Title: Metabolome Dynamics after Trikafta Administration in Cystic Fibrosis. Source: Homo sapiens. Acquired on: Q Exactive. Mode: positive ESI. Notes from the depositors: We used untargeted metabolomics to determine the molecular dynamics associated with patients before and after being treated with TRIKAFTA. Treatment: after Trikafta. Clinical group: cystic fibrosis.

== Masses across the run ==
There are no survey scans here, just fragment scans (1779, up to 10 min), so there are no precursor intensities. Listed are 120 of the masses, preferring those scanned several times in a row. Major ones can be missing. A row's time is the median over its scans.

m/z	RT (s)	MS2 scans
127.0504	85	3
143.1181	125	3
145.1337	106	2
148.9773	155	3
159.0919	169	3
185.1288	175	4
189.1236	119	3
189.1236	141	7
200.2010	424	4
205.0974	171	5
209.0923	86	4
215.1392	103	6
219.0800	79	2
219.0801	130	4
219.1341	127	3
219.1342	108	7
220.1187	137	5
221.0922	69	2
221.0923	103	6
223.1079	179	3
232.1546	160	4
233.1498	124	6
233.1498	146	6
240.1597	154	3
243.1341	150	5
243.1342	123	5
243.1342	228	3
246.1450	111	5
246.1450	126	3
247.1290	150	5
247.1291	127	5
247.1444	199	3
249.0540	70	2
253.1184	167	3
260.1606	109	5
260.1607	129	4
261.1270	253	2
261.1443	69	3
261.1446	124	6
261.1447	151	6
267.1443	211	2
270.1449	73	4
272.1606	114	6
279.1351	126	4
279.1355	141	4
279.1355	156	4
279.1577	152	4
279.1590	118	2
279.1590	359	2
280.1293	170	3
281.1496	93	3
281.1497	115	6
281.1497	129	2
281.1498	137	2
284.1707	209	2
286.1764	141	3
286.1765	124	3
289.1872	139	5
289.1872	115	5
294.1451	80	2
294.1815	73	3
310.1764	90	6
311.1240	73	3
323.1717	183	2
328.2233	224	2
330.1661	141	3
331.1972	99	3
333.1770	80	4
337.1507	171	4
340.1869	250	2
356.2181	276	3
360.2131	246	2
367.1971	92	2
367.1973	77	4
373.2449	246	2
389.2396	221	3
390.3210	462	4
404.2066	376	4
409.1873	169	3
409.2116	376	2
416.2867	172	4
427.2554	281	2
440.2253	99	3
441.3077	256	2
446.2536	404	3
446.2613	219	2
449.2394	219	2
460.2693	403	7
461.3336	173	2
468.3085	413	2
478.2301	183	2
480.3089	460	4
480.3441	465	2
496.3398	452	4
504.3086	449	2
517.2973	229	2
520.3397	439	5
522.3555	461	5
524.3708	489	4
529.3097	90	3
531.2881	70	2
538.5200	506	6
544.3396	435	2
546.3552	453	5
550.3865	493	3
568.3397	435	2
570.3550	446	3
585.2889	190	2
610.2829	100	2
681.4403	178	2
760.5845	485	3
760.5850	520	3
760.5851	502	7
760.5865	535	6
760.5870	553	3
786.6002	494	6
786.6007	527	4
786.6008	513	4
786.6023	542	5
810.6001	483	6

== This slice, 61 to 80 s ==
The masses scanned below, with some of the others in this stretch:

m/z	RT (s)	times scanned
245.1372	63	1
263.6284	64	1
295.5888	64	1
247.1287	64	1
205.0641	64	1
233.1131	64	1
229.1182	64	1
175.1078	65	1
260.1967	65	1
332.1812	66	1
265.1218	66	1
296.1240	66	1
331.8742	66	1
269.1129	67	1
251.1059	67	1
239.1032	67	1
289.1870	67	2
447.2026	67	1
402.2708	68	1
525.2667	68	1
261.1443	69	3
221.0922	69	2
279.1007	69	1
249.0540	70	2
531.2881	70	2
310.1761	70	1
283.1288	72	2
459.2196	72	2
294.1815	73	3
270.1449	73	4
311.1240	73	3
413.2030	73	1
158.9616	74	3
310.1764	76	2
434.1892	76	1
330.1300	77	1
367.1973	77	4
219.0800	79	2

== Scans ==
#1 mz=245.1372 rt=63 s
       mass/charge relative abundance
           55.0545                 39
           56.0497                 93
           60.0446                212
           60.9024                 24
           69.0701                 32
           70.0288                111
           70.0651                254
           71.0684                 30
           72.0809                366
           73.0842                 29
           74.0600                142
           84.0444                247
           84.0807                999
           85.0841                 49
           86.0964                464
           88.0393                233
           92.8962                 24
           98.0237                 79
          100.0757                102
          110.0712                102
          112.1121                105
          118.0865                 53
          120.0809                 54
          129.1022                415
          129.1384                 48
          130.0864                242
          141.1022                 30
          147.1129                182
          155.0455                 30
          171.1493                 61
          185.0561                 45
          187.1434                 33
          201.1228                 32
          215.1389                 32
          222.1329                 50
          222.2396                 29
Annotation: By mass alone: 171.1493 C9H19N2O+, 129.1022 C6H13N2O+, 120.0809 C8H10N+, 112.1121 C7H14N+, 110.0712 C5H8N3+, 100.0757 C5H10NO+, 86.0964 C5H12N+, 84.0807 C5H10N+, 84.0444 C4H6NO+, 74.0600 C3H8NO+, 72.0809 C4H10N+, 70.0651 C4H8N+, 70.0288 C3H4NO+, 60.0446 C2H6NO+, 56.0497 C3H6N+.

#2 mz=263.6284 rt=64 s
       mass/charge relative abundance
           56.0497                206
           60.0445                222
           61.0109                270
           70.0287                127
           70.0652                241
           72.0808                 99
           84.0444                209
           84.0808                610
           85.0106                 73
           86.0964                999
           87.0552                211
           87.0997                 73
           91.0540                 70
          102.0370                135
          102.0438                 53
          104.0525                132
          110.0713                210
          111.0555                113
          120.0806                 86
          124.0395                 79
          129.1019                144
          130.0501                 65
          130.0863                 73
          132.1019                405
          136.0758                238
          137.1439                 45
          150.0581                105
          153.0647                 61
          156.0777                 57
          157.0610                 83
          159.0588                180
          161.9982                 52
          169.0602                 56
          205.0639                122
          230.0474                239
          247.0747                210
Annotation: By mass alone: 60.0445 C2H6NO+, 56.0497 C3H6N+.

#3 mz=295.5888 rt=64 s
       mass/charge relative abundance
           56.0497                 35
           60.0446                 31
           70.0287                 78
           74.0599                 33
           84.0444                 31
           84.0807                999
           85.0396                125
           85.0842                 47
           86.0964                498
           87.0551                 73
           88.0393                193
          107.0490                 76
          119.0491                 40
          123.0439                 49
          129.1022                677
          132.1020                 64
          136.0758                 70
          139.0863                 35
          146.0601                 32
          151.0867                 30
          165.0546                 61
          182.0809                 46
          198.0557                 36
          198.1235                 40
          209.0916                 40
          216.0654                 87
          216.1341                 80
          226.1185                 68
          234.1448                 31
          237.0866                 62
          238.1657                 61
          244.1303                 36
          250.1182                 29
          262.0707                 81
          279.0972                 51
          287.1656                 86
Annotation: By mass alone: 88.0393 C3H6NO2+, 87.0551 C3H7N2O+, 86.0964 C5H12N+, 85.0396 C3H5N2O+, 84.0807 C5H10N+, 70.0287 C3H4NO+.

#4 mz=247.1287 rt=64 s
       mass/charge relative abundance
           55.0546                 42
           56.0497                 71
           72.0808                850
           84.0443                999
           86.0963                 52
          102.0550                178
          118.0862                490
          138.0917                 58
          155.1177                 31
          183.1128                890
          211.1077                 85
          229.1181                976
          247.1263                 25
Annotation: Tentatively H-glu-val-oh, CC(C)C(NC(=O)C(N)CCC(=O)O)C(=O)O or a related isomer (C10H18N2O5, [M+H]+). (p = 0.66). Likely class: Carboxylic acids and derivatives.
Peaks:
- 55.0546 C4H7+
- 56.0497 C3H6N+
- 72.0808 C4H10N+
- 84.0443 C4H6NO+
- 86.0963 C5H12N+
- 102.0550 C4H8NO2+
- 118.0862 C5H12NO2+
- 138.0917 C8H12NO+
- 183.1128 C9H15N2O2+
- 211.1077 C10H15N2O3+
- 229.1181 C10H17N2O4+
- 247.1263 C10H19N2O5+ precursor

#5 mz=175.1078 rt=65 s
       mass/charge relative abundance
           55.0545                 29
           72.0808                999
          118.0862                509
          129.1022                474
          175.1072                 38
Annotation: [M+H]+ of C7H14N2O3; probably Gly-Val, CC(C)C(NC(=O)CN)C(=O)O or a near isomer. (p = 0.81). Likely class: Carboxylic acids and derivatives.
Peaks:
- 72.0808 C4H10N+
- 118.0862 C5H12NO2+
- 129.1022 C6H13N2O+
- 175.1072 C7H15N2O3+ precursor

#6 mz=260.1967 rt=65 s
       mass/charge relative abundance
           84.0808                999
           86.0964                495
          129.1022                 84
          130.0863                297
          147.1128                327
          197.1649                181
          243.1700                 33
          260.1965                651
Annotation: Tentatively H-Lys-Leu-OH, CC(C)CC(NC(=O)C(N)CCCCN)C(=O)O or a related isomer (C12H25N3O3, [M+H]+). (p = 0.56). Likely class: Carboxylic acids and derivatives.
Peaks:
- 84.0808 C5H10N+
- 86.0964 C5H12N+
- 129.1022 C6H13N2O+
- 130.0863 C6H12NO2+
- 147.1128 C6H15N2O2+
- 197.1649 C11H21N2O+
- 260.1965 C12H26N3O3+ precursor

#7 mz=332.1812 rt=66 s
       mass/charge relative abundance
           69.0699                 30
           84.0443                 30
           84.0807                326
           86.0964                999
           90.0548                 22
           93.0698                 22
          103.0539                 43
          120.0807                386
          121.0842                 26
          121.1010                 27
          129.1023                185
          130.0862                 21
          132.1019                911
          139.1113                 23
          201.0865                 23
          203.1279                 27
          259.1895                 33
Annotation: C14H26N3O6+; most likely C14H25N3O6 as [M+H]+. No structure assigned. (p = 0.82).
Peaks:
- 84.0807 C5H10N+
- 86.0964 C5H12N+
- 103.0539 C8H7+
- 120.0807 C8H10N+
- 129.1023 C6H13N2O+
- 132.1019 C6H14NO2+

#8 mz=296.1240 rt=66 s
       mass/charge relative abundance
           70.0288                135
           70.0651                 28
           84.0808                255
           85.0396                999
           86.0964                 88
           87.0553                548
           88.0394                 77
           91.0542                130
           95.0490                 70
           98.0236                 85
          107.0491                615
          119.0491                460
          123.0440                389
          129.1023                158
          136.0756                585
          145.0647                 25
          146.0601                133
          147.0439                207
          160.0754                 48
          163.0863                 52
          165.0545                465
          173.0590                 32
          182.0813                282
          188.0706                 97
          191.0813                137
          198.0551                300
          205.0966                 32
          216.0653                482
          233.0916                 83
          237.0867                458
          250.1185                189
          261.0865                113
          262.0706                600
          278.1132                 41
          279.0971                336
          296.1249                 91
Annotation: Tentatively Asparaginyl-Tyrosine, NC(=O)CC(N)C(=O)NC(Cc1ccc(O)cc1)C(=O)O or a related isomer (C13H17N3O5, [M+H]+). (p = 0.61). Likely class: Carboxylic acids and derivatives.
Peaks:
- 70.0288 C3H4NO+
- 84.0808 C5H10N+
- 85.0396 C3H5N2O+
- 86.0964 C5H12N+
- 87.0553 C3H7N2O+
- 88.0394 C3H6NO2+
- 91.0542 C7H7+
- 95.0490 C6H7O+
- 98.0236 C4H4NO2+
- 107.0491 C7H7O+
- 119.0491 C8H7O+
- 123.0440 C7H7O2+
- 129.1023 C6H13N2O+
- 136.0756 C8H10NO+
- 146.0601 C9H8NO+
- 147.0439 C9H7O2+
- 160.0754 C10H10NO+
- 163.0863 C9H11N2O+
- 165.0545 C9H9O3+
- 182.0813 C9H12NO3+
- 188.0706 C11H10NO2+
- 191.0813 C10H11N2O2+
- 198.0551 C12H8NO2+
- 216.0653 C12H10NO3+
- 233.0916 C12H13N2O3+
- 237.0867 C11H13N2O4+
- 250.1185 C12H16N3O3+
- 261.0865 C13H13N2O4+
- 278.1132 C13H16N3O4+
- 279.0971 C13H15N2O5+
- 296.1249 C13H18N3O5+ precursor

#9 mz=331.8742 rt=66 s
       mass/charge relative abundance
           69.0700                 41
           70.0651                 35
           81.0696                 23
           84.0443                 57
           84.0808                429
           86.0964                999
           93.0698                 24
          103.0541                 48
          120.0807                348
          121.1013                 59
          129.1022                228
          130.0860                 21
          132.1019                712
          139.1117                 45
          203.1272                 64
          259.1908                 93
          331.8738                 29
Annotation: By mass alone: 129.1022 C6H13N2O+, 121.1013 C9H13+, 120.0807 C8H10N+, 86.0964 C5H12N+, 84.0808 C5H10N+, 84.0443 C4H6NO+.

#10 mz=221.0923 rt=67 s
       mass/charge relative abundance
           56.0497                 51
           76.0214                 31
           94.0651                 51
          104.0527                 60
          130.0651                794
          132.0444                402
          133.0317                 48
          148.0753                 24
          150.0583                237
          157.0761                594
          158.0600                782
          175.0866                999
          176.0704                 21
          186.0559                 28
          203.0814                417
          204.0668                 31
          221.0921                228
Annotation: [M+H]+ of C11H12N2O3; best candidate, uncertain: Oxindolylalanine, NC(CC1C(=O)Nc2ccccc21)C(=O)O. (p = 0.62).
Possible structures for C11H12N2O3 [M+H]+ (probability):
- Oxindolylalanine, NC(CC1C(=O)Nc2ccccc21)C(=O)O, p=0.62
- O=C(O)C1CC2c3ccccc3NOC2N1, p=0.04
- 2-(3-amino-2-oxo-3,4-dihydro-1H-quinolin-4-yl)acetic acid, NC1C(=O)Nc2ccccc2C1CC(=O)O, p=0.04
- O=C(O)C1CC2(O)c3ccccc3NC2N1, p=0.03
- none of these, p=0.27
Peaks:
- 56.0497 C3H6N+
- 94.0651 C6H8N+
- 130.0651 C9H8N+
- 132.0444 C8H6NO+
- 157.0761 C10H9N2+
- 158.0600 C10H8NO+
- 175.0866 C10H11N2O+
- 203.0814 C11H11N2O2+
- 221.0921 C11H13N2O3+ precursor

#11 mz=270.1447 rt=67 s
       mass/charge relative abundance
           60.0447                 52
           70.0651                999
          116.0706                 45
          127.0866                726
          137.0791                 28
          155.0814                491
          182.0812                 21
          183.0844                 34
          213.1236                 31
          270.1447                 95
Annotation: [M+H]+ of C12H19N3O4; probably Gly-Pro-Pro, NCC(=O)N1CCCC1C(=O)N1CCCC1C(=O)O or a near isomer. (p = 0.81). Likely class: Polypeptides.
Peaks:
- 60.0447 C2H6NO+
- 70.0651 C4H8N+
- 116.0706 C5H10NO2+
- 127.0866 C6H11N2O+
- 155.0814 C7H11N2O2+
- 270.1447 C12H20N3O4+ precursor

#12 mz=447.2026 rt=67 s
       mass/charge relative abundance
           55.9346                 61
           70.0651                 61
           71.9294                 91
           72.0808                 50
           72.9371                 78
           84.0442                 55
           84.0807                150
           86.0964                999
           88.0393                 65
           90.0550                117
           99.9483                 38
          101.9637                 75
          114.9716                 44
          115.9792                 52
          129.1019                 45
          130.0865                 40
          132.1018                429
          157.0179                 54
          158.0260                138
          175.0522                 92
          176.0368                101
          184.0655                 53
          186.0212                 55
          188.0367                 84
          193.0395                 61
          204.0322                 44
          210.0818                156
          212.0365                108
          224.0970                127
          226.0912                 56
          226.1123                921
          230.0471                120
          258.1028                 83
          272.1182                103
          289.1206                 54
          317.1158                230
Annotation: By mass alone: 132.1018 C6H14NO2+, 90.0550 C3H8NO2+, 88.0393 C3H6NO2+, 86.0964 C5H12N+, 84.0807 C5H10N+, 84.0442 C4H6NO+, 70.0651 C4H8N+.

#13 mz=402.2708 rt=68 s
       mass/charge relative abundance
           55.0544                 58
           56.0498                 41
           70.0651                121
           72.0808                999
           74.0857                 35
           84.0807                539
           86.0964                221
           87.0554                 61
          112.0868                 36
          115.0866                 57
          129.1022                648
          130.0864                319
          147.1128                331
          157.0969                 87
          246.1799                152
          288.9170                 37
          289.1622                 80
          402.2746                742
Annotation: By mass alone: 147.1128 C6H15N2O2+, 130.0864 C6H12NO2+, 129.1022 C6H13N2O+, 115.0866 C5H11N2O+, 87.0554 C3H7N2O+, 86.0964 C5H12N+, 84.0807 C5H10N+, 72.0808 C4H10N+, 70.0651 C4H8N+, 55.0544 C4H7+. Formula candidates: C18H36N5O5+, score 0.47.

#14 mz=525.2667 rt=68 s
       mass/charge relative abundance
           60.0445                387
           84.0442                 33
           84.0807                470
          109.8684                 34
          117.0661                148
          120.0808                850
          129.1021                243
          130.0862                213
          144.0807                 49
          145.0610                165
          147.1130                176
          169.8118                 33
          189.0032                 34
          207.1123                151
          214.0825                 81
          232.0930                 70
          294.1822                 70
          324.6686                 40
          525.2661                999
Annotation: By mass alone: 147.1130 C6H15N2O2+, 145.0610 C5H9N2O3+, 144.0807 C10H10N+, 130.0862 C6H12NO2+, 129.1021 C6H13N2O+, 120.0808 C8H10N+, 117.0661 C4H9N2O2+, 84.0807 C5H10N+, 60.0445 C2H6NO+. Formula candidates: C22H41N2O12+, score 0.20.

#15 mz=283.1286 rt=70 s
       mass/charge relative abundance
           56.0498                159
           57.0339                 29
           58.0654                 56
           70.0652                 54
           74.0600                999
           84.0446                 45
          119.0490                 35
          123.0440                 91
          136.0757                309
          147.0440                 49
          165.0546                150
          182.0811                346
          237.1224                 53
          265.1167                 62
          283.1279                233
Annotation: [M+H]+ of C13H18N2O5; probably Thr-Tyr, CC(O)C(N)C(=O)NC(Cc1ccc(O)cc1)C(=O)O or a near isomer. (p = 0.76). Likely class: Carboxylic acids and derivatives.
Peaks:
- 56.0498 C3H6N+
- 58.0654 C3H8N+
- 70.0652 C4H8N+
- 74.0600 C3H8NO+
- 84.0446 C4H6NO+
- 123.0440 C7H7O2+
- 136.0757 C8H10NO+
- 147.0440 C9H7O2+
- 165.0546 C9H9O3+
- 182.0811 C9H12NO3+
- 237.1224 C12H17N2O3+
- 283.1279 C13H19N2O5+ precursor

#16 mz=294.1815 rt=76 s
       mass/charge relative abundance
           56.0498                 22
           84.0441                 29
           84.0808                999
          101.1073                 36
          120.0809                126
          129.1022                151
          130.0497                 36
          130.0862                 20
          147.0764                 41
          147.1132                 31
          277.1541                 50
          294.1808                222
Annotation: Tentatively Lysylphenylalanine, NCCCCC(N)C(=O)NC(Cc1ccccc1)C(=O)O or a related isomer (C15H23N3O3, [M+H]+). (p = 0.59). Likely class: Carboxylic acids and derivatives.
Peaks:
- 84.0808 C5H10N+
- 120.0809 C8H10N+
- 129.1022 C6H13N2O+
- 147.0764 C5H11N2O3+
- 277.1541 C15H21N2O3+
- 294.1808 C15H24N3O3+ precursor

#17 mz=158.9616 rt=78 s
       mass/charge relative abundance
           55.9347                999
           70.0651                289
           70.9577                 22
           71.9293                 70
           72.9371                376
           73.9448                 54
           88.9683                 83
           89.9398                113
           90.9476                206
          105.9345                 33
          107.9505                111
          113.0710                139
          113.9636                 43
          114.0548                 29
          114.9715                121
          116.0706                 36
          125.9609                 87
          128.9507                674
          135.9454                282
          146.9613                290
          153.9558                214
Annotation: Reads as salt cluster ion. (p = 0.80)

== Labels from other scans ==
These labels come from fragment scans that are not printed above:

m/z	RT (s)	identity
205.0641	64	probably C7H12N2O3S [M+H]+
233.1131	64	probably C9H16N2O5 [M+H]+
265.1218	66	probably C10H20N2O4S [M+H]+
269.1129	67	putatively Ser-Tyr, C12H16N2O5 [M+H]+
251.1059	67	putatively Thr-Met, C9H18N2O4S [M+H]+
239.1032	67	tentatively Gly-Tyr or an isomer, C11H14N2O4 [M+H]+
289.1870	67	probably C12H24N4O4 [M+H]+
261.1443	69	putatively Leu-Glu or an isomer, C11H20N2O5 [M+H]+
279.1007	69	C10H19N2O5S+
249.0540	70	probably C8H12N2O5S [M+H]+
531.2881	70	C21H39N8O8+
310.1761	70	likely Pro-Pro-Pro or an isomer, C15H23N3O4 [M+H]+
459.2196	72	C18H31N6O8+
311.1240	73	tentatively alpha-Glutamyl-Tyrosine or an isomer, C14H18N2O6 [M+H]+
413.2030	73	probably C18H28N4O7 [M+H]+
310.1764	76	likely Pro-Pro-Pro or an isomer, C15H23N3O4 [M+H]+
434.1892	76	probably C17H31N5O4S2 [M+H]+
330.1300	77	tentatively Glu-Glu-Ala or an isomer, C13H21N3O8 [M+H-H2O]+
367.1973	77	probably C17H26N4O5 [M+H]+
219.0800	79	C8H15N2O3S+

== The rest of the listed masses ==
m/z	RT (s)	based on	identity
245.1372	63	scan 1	no label
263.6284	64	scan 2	no label
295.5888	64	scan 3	no label
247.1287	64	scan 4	tentatively H-glu-val-oh or an isomer, C10H18N2O5 [M+H]+
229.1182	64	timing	probably [M+H-H2O]+ of the molecule that gives 247.1287 (tentatively H-glu-val-oh or an isomer)
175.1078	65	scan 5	likely Gly-Val or an isomer, C7H14N2O3 [M+H]+
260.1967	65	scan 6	tentatively H-Lys-Leu-OH or an isomer, C12H25N3O3 [M+H]+
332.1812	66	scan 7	probably C14H25N3O6 [M+H]+
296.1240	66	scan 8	tentatively Asparaginyl-Tyrosine or an isomer, C13H17N3O5 [M+H]+
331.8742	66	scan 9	no label
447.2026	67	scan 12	no label
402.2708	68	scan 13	no label
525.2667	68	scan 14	no label
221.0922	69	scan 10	tentatively Oxindolylalanine, C11H12N2O3 [M+H]+
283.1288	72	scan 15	likely Thr-Tyr or an isomer, C13H18N2O5 [M+H]+
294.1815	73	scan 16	tentatively Lysylphenylalanine or an isomer, C15H23N3O3 [M+H]+
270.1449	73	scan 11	likely Gly-Pro-Pro or an isomer, C12H19N3O4 [M+H]+
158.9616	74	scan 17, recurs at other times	probably a salt cluster ion (perhaps background, or a peak's tail)

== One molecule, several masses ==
- At 64 s, 2 masses probably come from one molecule, tentatively H-glu-val-oh or an isomer (C10H18N2O5): 247.1287 [M+H]+ and 229.1182 [M+H-H2O]+.